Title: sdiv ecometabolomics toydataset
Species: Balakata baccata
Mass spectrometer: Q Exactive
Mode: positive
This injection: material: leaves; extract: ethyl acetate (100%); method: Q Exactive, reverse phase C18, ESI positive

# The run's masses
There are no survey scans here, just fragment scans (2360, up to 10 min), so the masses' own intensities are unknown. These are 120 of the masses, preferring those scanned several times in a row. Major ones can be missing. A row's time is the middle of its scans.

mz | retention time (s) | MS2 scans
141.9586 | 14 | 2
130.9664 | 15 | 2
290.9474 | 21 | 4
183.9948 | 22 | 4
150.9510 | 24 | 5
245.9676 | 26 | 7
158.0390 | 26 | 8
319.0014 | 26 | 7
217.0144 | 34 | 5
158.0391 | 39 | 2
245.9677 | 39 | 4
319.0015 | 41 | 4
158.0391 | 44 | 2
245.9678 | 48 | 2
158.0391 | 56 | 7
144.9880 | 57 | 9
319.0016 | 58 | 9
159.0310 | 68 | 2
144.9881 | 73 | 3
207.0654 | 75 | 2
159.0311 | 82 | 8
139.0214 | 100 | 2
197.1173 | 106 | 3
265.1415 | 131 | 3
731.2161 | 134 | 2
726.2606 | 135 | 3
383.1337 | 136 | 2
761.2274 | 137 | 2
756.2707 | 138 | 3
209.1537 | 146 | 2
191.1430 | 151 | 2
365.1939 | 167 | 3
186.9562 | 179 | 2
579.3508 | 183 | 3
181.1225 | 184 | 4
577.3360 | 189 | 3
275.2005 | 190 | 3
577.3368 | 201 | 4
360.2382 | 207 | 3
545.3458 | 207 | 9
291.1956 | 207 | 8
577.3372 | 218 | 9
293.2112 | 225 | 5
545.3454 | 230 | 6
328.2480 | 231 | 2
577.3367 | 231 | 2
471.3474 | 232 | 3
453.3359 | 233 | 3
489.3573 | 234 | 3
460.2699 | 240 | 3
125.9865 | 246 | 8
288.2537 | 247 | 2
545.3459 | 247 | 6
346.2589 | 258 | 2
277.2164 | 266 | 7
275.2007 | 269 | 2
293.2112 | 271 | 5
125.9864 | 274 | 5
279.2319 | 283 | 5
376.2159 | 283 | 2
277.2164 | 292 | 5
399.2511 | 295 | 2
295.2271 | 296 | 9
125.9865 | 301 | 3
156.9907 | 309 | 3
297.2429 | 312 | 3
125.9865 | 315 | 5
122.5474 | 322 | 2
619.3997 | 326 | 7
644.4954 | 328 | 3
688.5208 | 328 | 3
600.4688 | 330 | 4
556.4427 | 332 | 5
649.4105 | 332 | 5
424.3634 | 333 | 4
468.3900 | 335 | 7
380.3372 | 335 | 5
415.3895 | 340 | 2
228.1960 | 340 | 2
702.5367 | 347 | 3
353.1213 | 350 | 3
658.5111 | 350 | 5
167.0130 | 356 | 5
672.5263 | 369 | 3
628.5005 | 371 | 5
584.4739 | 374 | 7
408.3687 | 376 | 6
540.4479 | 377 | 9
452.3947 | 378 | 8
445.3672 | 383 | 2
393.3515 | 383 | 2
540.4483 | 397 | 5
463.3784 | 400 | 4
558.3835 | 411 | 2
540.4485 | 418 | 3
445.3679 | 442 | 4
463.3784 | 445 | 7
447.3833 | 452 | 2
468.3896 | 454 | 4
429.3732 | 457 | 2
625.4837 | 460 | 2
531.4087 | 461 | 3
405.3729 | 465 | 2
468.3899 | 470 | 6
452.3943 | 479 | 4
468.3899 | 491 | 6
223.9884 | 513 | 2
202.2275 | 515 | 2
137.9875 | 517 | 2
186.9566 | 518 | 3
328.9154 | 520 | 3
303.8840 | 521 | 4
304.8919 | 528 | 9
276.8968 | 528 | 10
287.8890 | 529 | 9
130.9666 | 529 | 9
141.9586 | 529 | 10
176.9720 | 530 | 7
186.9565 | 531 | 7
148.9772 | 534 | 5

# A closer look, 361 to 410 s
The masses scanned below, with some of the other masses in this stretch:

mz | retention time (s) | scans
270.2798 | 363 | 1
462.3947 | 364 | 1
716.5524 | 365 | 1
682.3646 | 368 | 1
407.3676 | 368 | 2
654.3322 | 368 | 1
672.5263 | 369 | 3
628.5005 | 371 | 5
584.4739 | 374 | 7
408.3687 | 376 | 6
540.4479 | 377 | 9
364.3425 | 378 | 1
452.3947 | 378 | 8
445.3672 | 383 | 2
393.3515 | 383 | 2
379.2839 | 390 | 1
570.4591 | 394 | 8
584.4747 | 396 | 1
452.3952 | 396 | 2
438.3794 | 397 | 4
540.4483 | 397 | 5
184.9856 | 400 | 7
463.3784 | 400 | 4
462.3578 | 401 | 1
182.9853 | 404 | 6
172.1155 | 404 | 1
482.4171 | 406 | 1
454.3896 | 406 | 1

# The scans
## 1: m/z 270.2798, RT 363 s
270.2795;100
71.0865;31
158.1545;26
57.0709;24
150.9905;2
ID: C17H36NO+; most likely C17H35NO as [M+H]+. No structure assigned. Estimated probability 0.97.
Assigned peaks: 270.2795: C17H36NO+ precursor; 158.1545: C9H20NO+ loss of C8H16; 71.0865: C5H11+ loss of C12H25NO; 57.0709: C4H9+
Possible structures for C17H35NO [M+H]+ (probability): 28% N,N-bis(2-ethylhexyl)formamide, CCCCC(CC)CN(C=O)CC(CC)CCCC; 6% N,N-dioctylformamide, CCCCCCCCN(C=O)CCCCCCCC; 4% N-octylnonanamide, CCCCCCCCNC(=O)CCCCCCCC; 62% something else

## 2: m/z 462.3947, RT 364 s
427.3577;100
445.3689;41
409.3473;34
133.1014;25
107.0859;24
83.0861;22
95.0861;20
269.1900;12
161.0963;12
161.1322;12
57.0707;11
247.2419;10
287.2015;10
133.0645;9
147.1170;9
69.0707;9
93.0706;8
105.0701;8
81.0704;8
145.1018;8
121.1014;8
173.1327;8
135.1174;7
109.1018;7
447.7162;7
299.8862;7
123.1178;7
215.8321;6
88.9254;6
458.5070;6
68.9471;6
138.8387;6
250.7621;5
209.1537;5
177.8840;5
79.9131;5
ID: The ion is C29H52NO3+. Estimated probability 1.00.
Assigned peaks: 445.3689: C29H49O3+ loss of NH3; 427.3577: C29H47O2+ loss of H2O + NH3; 409.3473: C29H45O+ loss of 2 H2O + NH3; 247.2419: C18H31+; 209.1537: C13H21O2+; 173.1327: C13H17+; 161.1322: C12H17+; 161.0963: C11H13O+; 147.1170: C11H15+; 145.1018: C11H13+; 135.1174: C10H15+; 133.1014: C10H13+; 133.0645: C9H9O+; 123.1178: C9H15+; 121.1014: C9H13+; 109.1018: C8H13+; 107.0859: C8H11+; 105.0701: C8H9+; 95.0861: C7H11+; 93.0706: C7H9+; 83.0861: C6H11+; 81.0704: C6H9+; 69.0707: C5H9+; 57.0707: C4H9+

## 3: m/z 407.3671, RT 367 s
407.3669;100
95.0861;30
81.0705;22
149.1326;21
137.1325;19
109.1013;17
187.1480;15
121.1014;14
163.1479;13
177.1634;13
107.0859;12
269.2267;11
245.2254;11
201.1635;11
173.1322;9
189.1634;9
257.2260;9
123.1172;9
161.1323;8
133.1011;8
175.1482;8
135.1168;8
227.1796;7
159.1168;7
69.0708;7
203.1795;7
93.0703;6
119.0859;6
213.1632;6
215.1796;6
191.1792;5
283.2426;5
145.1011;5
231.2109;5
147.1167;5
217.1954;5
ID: The ion is C30H47+. Estimated probability 0.97.
Assigned peaks: 407.3669: C30H47+ precursor; 283.2426: C21H31+ loss of C9H16; 269.2267: C20H29+ loss of C10H18; 257.2260: C19H29+ loss of C11H18; 231.2109: C17H27+ loss of C13H20; 227.1796: C17H23+ loss of C13H24; 217.1954: C16H25+ loss of C14H22; 215.1796: C16H23+ loss of C14H24; 213.1632: C16H21+ loss of C14H26; 203.1795: C15H23+; 201.1635: C15H21+; 191.1792: C14H23+; 189.1634: C14H21+; 187.1480: C14H19+; 177.1634: C13H21+; 175.1482: C13H19+; 173.1322: C13H17+; 163.1479: C12H19+; 161.1323: C12H17+; 159.1168: C12H15+; 149.1326: C11H17+; 147.1167: C11H15+; 145.1011: C11H13+; 137.1325: C10H17+; 135.1168: C10H15+; 133.1011: C10H13+; 123.1172: C9H15+; 121.1014: C9H13+; 119.0859: C9H11+; 109.1013: C8H13+; 107.0859: C8H11+; 95.0861: C7H11+; 93.0703: C7H9+; 81.0705: C6H9+; 69.0708: C5H9+

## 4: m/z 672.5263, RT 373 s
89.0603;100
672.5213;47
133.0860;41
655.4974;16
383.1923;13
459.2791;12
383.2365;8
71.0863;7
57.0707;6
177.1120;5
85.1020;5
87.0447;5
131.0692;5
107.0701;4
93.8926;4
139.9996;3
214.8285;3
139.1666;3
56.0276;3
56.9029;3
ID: C34H74NO11+; most likely C34H70O11 as [M+NH4]+. No structure assigned. Estimated probability 0.88. Class: Organooxygen compounds.
Assigned peaks: 672.5213: C34H74NO11+ precursor; 655.4974: C34H71O11+ loss of NH3; 459.2791: C20H43O11+; 177.1120: C8H17O4+; 133.0860: C6H13O3+; 89.0603: C4H9O2+; 87.0447: C4H7O2+; 85.1020: C6H13+; 71.0863: C5H11+; 57.0707: C4H9+
Possible structures for C34H70O11 [M+NH4]+ (probability): 28% CCCCCCCCCCCCCCOCCOCCOCCOCCOCCOCCOCCOCCOCCOCCO; 5% CCCCCCCCCCCCC(C)OCCOCCOCCOCCOCCOCCOCCOCCOCCOCCO (in silico); 67% something else

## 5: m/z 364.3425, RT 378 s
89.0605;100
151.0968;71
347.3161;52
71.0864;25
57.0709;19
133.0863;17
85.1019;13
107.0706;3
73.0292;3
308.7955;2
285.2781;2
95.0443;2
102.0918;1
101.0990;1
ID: [M+NH4]+ of C20H42O4; a weak lead is 2-[2-(2-tetradecoxyethoxy)ethoxy]ethanol, CCCCCCCCCCCCCCOCCOCCOCCO or something close to it. Estimated probability 0.59. Class: Organooxygen compounds.
Assigned peaks: 347.3161: C20H43O4+ loss of NH3; 151.0968: C6H15O4+; 85.1019: C6H13+; 71.0864: C5H11+; 57.0709: C4H9+

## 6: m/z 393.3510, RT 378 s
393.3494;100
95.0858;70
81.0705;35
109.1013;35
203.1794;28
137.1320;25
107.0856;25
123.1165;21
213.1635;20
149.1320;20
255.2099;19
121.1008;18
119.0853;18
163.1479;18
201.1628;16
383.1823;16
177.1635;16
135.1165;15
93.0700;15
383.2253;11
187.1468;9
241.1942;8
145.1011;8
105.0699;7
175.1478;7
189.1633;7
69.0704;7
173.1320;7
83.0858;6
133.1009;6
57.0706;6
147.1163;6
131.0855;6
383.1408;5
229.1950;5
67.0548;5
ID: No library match. Formula candidates: C29H45+ 0.70. If C29H45+: fragments: 255.2099 C19H27+, 229.1950 C17H25+, 213.1635 C16H21+, 203.1794 C15H23+, 189.1633 C14H21+, 177.1635 C13H21+, 175.1478 C13H19+, 173.1320 C13H17+, 163.1479 C12H19+, 149.1320 C11H17+, 147.1163 C11H15+, 145.1011 C11H13+, 137.1320 C10H17+, 135.1165 C10H15+, 133.1009 C10H13+, 131.0855 C10H11+, 123.1165 C9H15+, 121.1008 C9H13+, 119.0853 C9H11+, 109.1013 C8H13+, 107.0856 C8H11+, 105.0699 C8H9+, 95.0858 C7H11+, 93.0700 C7H9+, 83.0858 C6H11+, 81.0705 C6H9+, 69.0704 C5H9+, 67.0548 C5H7+, 57.0706 C4H9+.

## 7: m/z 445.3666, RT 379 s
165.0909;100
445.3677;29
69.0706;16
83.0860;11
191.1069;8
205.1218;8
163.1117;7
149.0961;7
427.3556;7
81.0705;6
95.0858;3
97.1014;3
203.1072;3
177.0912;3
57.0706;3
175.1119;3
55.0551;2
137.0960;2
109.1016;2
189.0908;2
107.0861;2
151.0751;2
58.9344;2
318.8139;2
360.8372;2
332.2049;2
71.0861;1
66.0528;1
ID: The ion is C29H49O3+. Estimated probability 1.00. Class: Prenol lipids.
Assigned peaks: 445.3677: C29H49O3+ precursor; 427.3556: C29H47O2+ loss of H2O; 205.1218: C13H17O2+; 191.1069: C12H15O2+; 165.0909: C10H13O2+; 163.1117: C11H15O+; 149.0961: C10H13O+; 83.0860: C6H11+; 81.0705: C6H9+; 69.0706: C5H9+

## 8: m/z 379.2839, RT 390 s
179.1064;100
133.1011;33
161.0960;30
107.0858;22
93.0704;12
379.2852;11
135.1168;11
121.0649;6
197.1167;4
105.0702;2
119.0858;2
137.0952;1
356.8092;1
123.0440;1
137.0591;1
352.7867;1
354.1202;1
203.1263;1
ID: Tentative composition C23H39O4+. Estimated probability 0.82.
Assigned peaks: 379.2852: C23H39O4+ precursor; 197.1167: C11H17O3+ loss of C12H22O; 179.1064: C11H15O2+; 161.0960: C11H13O+; 135.1168: C10H15+; 133.1011: C10H13+; 121.0649: C8H9O+; 107.0858: C8H11+; 93.0704: C7H9+

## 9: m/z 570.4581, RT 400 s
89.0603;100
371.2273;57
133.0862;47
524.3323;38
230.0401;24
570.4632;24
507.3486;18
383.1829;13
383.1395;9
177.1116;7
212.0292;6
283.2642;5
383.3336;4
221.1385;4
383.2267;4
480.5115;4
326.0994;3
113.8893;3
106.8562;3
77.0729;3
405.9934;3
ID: Tentative composition C29H64NO9+. Estimated probability 0.82. Class: Organooxygen compounds. A better scan would help confirm this.
Assigned peaks: 570.4632: C29H64NO9+ precursor; 371.2273: C16H35O9+ loss of C13H29N; 283.2642: C18H35O2+; 177.1116: C8H17O4+; 133.0862: C6H13O3+; 89.0603: C4H9O2+
Possible structures for C29H60O9 [M+NH4]+ (probability): 14% CCCCCCCCCCCCCOCCOCCOCCOCCOCCOCCOCCOCCO; 86% something else

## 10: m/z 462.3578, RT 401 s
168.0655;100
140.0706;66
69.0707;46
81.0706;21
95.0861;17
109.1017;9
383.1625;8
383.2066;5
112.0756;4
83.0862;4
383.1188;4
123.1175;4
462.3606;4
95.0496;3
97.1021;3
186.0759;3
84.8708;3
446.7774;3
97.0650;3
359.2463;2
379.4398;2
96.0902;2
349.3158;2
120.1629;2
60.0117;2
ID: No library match. No formula scored well. By mass alone: 109.1017 C8H13+, 95.0861 C7H11+, 81.0706 C6H9+, 69.0707 C5H9+.

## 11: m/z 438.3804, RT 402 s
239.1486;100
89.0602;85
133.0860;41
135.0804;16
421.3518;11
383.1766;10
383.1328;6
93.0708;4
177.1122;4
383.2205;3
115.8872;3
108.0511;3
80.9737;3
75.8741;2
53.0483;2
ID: C23H52NO6+; most likely C23H48O6 as [M+NH4]+. No structure assigned. Estimated probability 0.86. Class: Organooxygen compounds.
Assigned peaks: 421.3518: C23H49O6+ loss of NH3; 239.1486: C10H23O6+ loss of C13H29N; 135.0804: C9H11O+; 93.0708: C7H9+
Possible structures for C23H48O6 [M+NH4]+ (probability): 13% 2-[2-[2-[2-(2-tridecoxyethoxy)ethoxy]ethoxy]ethoxy]ethanol, CCCCCCCCCCCCCOCCOCCOCCOCCOCCO; 8% CCCCCCCCCCCC(C)OCCOCCOCCOCCOCCO (in silico); 3% CCCCCCCC(CCCCC)OCCOCCOCCOCCOCCO; 76% something else

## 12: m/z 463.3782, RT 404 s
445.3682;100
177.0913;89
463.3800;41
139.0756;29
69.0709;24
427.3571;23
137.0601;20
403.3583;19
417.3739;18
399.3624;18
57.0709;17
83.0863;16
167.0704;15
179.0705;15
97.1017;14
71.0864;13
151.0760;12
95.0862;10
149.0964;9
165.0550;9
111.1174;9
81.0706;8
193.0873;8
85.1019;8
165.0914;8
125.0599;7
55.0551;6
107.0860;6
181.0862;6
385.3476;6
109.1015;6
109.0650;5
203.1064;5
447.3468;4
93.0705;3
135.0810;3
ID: The ion is C29H51O4+. Estimated probability 0.99.
Assigned peaks: 463.3800: C29H51O4+ precursor; 447.3468: C28H47O4+ loss of CH4; 445.3682: C29H49O3+ loss of H2O; 427.3571: C29H47O2+ loss of 2 H2O; 417.3739: C28H49O2+ loss of CH2O2; 403.3583: C27H47O2+ loss of C2H4O2; 399.3624: C28H47O+ loss of CH2O2 + H2O; 385.3476: C27H45O+ loss of C2H6O3; 203.1064: C13H15O2+; 193.0873: C11H13O3+; 181.0862: C10H13O3+; 179.0705: C10H11O3+; 177.0913: C11H13O2+; 167.0704: C9H11O3+; 165.0914: C10H13O2+; 165.0550: C9H9O3+; 151.0760: C9H11O2+; 149.0964: C10H13O+; 139.0756: C8H11O2+; 137.0601: C8H9O2+; 125.0599: C7H9O2+; 111.1174: C8H15+; 109.1015: C8H13+; 109.0650: C7H9O+; 107.0860: C8H11+; 97.1017: C7H13+; 95.0862: C7H11+; 85.1019: C6H13+; 83.0863: C6H11+; 81.0706: C6H9+; 71.0864: C5H11+; 69.0709: C5H9+; 57.0709: C4H9+; 55.0551: C4H7+

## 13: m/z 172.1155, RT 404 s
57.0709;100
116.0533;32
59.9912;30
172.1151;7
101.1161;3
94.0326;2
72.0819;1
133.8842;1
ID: The ion is C9H18NS+. Estimated probability 1.00. Class: Isothiocyanates.
Assigned peaks: 172.1151: C9H18NS+ precursor; 116.0533: C5H10NS+ loss of C4H8; 59.9912: CH2NS+ loss of C8H16; 57.0709: C4H9+ loss of C5H9NS

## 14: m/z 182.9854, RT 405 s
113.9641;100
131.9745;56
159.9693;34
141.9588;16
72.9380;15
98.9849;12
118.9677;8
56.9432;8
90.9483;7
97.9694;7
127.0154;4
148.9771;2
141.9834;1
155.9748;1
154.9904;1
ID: Reads as inorganic or metal-containing ion. Estimated probability 0.80.

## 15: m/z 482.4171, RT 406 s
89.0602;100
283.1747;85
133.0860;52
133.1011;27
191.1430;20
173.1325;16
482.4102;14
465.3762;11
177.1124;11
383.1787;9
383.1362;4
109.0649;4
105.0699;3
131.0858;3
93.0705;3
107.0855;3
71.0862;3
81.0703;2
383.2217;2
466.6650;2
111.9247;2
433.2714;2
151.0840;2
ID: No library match. No formula scored well. By mass alone: 173.1325 C13H17+, 133.1011 C10H13+, 89.0602 C4H9O2+.

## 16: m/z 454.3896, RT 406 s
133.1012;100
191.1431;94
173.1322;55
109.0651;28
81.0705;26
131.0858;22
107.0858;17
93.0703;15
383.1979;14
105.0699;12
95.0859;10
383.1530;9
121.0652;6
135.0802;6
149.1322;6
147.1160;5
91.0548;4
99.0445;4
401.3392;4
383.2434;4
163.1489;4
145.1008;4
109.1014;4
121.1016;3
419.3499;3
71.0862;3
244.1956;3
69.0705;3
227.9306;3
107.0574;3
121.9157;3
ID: Tentative composition C27H52NO4+. This spectrum alone may not be enough to confirm it. Estimated probability 0.67.
Assigned peaks: 191.1431: C13H19O+; 173.1322: C13H17+; 149.1322: C11H17+; 135.0802: C9H11O+; 133.1012: C10H13+; 131.0858: C10H11+; 121.0652: C8H9O+; 109.0651: C7H9O+; 107.0858: C8H11+; 105.0699: C8H9+; 99.0445: C5H7O2+; 95.0859: C7H11+; 93.0703: C7H9+; 91.0548: C7H7+; 81.0705: C6H9+

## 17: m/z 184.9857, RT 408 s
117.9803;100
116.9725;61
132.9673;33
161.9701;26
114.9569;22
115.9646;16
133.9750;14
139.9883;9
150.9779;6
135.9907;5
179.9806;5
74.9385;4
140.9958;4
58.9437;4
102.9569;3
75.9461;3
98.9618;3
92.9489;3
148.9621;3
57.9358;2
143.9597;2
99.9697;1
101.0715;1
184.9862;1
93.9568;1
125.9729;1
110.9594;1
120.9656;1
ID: Reads as inorganic or metal-containing ion. Estimated probability 0.80.

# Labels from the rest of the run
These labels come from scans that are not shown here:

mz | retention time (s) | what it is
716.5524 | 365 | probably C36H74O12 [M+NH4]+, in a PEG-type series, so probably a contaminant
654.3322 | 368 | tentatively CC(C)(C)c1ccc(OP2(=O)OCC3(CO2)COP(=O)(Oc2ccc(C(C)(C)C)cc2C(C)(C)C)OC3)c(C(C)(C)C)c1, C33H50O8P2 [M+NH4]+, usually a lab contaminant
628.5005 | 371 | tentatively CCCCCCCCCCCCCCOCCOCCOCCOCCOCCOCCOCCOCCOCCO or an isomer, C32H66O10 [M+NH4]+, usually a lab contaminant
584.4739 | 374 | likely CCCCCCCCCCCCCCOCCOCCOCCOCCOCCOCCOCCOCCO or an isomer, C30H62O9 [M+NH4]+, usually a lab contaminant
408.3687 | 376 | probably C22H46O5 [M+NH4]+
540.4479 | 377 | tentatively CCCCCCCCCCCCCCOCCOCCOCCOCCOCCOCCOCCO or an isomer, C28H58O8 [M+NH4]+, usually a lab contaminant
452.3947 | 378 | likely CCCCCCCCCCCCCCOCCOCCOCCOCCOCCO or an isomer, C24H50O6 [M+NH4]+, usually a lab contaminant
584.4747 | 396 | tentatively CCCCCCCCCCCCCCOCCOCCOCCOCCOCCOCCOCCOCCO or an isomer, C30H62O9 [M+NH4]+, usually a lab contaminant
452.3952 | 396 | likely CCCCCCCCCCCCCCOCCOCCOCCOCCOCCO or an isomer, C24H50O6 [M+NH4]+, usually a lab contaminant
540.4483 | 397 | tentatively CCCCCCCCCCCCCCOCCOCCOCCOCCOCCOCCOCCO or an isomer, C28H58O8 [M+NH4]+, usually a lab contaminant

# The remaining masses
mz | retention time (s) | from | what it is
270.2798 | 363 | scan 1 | probably C17H35NO [M+H]+
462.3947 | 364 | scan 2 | C29H52NO3+
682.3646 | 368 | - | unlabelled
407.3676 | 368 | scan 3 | C30H47+
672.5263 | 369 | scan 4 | probably C34H70O11 [M+NH4]+, in a PEG-type series, so probably a contaminant
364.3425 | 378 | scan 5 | tentatively 2-[2-(2-tetradecoxyethoxy)ethoxy]ethanol or an isomer, C20H42O4 [M+NH4]+, usually a lab contaminant
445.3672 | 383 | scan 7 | C29H49O3+
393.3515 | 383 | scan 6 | unlabelled
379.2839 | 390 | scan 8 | tentatively C23H39O4+
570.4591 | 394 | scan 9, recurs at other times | tentatively C29H64NO9+ (perhaps background, or a peak's tail)
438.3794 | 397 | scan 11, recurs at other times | probably C23H48O6 [M+NH4]+ (perhaps background, or a peak's tail)
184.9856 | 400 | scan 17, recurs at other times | probably an inorganic or metal-containing ion (perhaps background, or a peak's tail)
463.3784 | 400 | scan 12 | C29H51O4+
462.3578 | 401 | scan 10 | unlabelled
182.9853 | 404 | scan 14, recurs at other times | probably an inorganic or metal-containing ion (perhaps background, or a peak's tail)
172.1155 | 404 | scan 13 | C9H18NS+
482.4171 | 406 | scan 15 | unlabelled
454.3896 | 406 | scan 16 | tentatively C27H52NO4+